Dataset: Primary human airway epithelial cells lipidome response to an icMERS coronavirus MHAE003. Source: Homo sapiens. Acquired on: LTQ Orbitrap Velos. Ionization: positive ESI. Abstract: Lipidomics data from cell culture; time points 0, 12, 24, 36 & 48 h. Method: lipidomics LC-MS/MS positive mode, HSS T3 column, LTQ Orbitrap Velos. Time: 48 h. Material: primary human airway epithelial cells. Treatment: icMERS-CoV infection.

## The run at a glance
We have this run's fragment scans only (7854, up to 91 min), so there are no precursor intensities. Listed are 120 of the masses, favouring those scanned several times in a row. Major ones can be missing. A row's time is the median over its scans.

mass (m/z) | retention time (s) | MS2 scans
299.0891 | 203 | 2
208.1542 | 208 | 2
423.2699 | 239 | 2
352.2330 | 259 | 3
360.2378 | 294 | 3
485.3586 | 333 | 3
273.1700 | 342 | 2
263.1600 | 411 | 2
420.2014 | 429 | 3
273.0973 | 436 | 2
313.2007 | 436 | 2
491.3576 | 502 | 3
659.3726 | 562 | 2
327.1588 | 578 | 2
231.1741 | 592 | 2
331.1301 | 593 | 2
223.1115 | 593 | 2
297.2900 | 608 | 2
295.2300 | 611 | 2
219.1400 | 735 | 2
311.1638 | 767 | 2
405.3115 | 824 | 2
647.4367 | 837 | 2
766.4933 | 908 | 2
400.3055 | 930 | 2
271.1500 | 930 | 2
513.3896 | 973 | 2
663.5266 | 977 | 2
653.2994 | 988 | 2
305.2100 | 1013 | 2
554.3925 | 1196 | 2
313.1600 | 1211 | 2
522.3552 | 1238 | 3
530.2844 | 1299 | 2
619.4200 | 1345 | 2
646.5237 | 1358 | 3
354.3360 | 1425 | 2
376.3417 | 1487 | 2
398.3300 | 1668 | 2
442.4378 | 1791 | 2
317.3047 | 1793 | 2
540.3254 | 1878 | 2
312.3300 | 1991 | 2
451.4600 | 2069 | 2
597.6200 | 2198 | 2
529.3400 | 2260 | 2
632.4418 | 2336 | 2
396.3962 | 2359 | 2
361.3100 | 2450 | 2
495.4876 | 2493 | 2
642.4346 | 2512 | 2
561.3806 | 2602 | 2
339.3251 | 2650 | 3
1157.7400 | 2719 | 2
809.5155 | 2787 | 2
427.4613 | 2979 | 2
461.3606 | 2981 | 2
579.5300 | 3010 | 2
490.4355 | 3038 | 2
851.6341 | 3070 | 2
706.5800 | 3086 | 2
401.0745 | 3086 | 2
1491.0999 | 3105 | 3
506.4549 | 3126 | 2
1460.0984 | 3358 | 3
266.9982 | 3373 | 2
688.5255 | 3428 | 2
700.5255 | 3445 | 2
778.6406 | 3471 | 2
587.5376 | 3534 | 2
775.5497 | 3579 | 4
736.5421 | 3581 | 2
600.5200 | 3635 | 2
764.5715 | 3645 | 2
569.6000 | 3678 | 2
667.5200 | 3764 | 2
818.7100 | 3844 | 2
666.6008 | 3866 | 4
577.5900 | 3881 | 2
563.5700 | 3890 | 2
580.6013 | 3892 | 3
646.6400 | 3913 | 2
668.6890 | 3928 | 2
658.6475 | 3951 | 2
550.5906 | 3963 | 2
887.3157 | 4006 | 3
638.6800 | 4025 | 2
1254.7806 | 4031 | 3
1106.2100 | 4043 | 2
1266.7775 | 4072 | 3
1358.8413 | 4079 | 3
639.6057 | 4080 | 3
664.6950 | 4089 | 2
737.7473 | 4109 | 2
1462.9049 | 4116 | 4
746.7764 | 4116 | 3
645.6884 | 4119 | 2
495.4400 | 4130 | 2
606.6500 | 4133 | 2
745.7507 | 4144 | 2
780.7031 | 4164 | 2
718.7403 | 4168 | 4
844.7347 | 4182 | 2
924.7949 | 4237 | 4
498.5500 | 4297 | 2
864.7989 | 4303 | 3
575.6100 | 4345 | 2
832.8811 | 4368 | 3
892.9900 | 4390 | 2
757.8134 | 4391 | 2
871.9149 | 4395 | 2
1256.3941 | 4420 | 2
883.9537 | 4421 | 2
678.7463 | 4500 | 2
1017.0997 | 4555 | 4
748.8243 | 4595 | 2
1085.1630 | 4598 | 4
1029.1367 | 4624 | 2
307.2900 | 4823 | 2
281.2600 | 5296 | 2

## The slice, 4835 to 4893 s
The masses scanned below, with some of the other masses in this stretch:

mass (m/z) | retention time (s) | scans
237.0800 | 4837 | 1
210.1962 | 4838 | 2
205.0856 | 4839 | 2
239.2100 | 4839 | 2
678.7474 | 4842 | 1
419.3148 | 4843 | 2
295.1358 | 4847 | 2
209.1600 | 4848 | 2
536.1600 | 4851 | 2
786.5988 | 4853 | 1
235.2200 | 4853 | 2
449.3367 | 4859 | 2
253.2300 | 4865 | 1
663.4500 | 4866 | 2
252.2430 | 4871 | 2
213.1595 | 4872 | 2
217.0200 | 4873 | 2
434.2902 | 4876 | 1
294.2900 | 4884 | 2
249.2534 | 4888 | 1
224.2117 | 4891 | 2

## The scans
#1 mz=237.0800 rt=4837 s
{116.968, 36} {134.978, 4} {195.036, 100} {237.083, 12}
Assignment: Reads as inorganic or metal-containing ion. Estimated probability 0.93.

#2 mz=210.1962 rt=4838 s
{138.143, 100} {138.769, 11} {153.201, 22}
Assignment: The ion is C12H24N3+. This scan alone may not settle the call. Much of the strong signal is not assigned to this ion.

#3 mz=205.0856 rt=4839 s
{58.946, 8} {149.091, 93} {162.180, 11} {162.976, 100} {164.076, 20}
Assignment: Tentative composition C12H13O3+. This scan alone may not settle the call. Much of the strong signal is not assigned to this ion.

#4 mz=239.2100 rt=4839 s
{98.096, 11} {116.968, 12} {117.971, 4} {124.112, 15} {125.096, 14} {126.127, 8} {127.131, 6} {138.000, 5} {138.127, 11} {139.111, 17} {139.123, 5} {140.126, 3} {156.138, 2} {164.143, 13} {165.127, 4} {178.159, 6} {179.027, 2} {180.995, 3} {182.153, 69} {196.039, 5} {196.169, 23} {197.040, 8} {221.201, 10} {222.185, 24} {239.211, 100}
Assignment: Losses from the precursor: NH3 to 222.185, H2O to 221.201. Assigned product ions: 222.185 C14H24NO+, 196.169 C12H22NO+, 182.153 C11H20NO+, 139.111 C9H15O+, 125.096 C8H13O+, 124.112 C8H14N+. Likely formula C14H26N2O ([M+H]+, ion C14H27N2O+). Estimated probability 0.71.

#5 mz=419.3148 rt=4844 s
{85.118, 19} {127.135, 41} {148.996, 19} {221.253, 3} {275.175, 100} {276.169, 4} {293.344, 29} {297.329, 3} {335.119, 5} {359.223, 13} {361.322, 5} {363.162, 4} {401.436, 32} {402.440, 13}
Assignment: Tentative composition C26H43O4+. This scan alone may not settle the call. Much of the strong signal is not assigned to this ion.

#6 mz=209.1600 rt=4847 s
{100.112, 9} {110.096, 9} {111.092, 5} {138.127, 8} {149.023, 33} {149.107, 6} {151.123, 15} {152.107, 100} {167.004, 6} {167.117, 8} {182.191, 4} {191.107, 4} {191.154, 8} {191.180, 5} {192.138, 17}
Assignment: Not annotated.

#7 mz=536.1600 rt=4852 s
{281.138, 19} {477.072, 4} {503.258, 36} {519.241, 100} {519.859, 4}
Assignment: Reads as siloxane background ion. This scan alone may not settle the call. Estimated probability 0.93.

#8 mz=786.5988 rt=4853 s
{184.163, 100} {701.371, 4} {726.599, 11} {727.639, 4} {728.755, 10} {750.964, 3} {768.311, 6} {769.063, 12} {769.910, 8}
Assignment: Tentative composition C44H85NO8P+. Much of the strong signal is not assigned to this ion.

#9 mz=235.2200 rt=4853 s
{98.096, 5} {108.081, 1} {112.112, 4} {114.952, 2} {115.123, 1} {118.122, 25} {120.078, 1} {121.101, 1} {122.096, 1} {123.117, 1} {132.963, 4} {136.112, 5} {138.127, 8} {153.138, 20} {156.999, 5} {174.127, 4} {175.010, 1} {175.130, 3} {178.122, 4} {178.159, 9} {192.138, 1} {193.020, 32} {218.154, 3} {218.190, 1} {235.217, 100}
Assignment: No confident match or formula.

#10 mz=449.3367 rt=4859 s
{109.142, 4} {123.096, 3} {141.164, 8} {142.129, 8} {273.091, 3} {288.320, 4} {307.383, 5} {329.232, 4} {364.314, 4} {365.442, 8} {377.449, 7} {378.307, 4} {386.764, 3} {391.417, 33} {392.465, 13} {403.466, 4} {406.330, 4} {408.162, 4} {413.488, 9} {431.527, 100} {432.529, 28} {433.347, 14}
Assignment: Tentative composition C26H45N2O4+. This scan alone may not settle the call. Much of the strong signal is not assigned to this ion.

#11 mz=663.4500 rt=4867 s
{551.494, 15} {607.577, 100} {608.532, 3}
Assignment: The ion is C42H64O4P+. This scan alone may not settle the call. Much of the strong signal is not assigned to this ion.

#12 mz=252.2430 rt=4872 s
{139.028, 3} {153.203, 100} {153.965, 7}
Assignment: The ion is C15H30N3+. This scan alone may not settle the call. Much of the strong signal is not assigned to this ion.

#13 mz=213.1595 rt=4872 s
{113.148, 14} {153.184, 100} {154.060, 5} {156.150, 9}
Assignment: Tentative composition C11H21N2O2+. Much of the strong signal is not assigned to this ion.

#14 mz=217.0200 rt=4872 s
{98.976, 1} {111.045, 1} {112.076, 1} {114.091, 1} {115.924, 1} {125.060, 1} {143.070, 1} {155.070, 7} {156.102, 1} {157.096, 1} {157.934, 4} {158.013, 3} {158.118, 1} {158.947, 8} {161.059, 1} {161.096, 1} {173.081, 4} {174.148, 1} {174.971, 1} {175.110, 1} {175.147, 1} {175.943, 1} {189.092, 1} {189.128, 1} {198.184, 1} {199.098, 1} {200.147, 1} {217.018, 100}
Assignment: No annotation.

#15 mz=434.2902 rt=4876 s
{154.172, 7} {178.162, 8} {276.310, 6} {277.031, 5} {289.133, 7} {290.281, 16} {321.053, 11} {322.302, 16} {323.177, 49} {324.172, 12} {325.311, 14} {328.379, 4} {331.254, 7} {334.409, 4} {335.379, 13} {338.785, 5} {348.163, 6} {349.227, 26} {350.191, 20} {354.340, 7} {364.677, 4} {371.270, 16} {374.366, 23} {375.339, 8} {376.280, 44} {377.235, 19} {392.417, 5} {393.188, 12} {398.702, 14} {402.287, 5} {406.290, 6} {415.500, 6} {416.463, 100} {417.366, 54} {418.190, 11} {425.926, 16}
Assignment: Tentative composition C25H40NO5+. This scan alone may not settle the call. Much of the strong signal is not assigned to this ion.

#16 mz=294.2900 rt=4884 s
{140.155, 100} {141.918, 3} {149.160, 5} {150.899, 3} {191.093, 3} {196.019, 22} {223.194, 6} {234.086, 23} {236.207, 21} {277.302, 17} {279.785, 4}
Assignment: Likely formula C18H35N3 ([M+H]+, ion C18H36N3+). This scan alone may not settle the call. Estimated probability 0.81.

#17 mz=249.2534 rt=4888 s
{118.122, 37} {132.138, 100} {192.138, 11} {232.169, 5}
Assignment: Fragments with one fitting formula: 132.138 C7H18NO+, 118.122 C6H16NO+.

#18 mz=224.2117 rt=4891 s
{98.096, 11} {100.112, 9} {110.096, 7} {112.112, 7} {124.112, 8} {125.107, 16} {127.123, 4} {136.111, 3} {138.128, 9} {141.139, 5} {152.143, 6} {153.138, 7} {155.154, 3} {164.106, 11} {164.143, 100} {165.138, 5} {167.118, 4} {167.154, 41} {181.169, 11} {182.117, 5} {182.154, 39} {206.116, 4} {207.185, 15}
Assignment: Losses from the precursor: NH3 to 207.185. Likely formula C13H25N3 ([M+H]+, ion C13H26N3+). Estimated probability 0.87.
Candidates for C13H25N3 [M+H]+, with the chance of each:
CC(C)C1N2CC3(C)CN1CC(C)(C2)C3N, p=11%
something else, p=89%

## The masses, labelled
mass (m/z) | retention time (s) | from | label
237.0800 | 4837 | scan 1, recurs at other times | probably an inorganic or metal-containing ion (perhaps background, or a peak's tail)
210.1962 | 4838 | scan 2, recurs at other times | probably C12H24N3+ (the spectrum may be mixed) (perhaps background, or a peak's tail)
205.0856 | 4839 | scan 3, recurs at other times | tentatively C12H13O3+ (the spectrum may be mixed) (perhaps background, or a peak's tail)
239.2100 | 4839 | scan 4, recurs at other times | probably C14H26N2O [M+H]+ (perhaps background, or a peak's tail)
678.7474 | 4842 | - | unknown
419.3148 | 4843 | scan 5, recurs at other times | tentatively C26H43O4+ (the spectrum may be mixed) (perhaps background, or a peak's tail)
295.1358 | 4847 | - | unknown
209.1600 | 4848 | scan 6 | unknown
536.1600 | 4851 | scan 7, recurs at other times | probably a siloxane background ion (perhaps background, or a peak's tail)
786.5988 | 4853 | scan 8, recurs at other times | tentatively C44H85NO8P+ (the spectrum may be mixed) (perhaps background, or a peak's tail)
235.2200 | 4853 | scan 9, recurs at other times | unknown (perhaps background, or a peak's tail)
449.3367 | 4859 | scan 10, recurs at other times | tentatively C26H45N2O4+ (the spectrum may be mixed) (perhaps background, or a peak's tail)
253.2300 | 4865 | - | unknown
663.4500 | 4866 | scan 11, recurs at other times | probably C42H64O4P+ (the spectrum may be mixed) (perhaps background, or a peak's tail)
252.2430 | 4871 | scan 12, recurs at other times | probably C15H30N3+ (the spectrum may be mixed) (perhaps background, or a peak's tail)
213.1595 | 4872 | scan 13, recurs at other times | tentatively C11H21N2O2+ (the spectrum may be mixed) (perhaps background, or a peak's tail)
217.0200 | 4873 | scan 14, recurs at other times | unknown (perhaps background, or a peak's tail)
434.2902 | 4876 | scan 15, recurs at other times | tentatively C25H40NO5+ (the spectrum may be mixed) (perhaps background, or a peak's tail)
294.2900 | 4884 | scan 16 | probably C18H35N3 [M+H]+
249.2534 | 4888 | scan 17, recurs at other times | unknown (perhaps background, or a peak's tail)
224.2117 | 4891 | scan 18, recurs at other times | probably C13H25N3 [M+H]+ (perhaps background, or a peak's tail)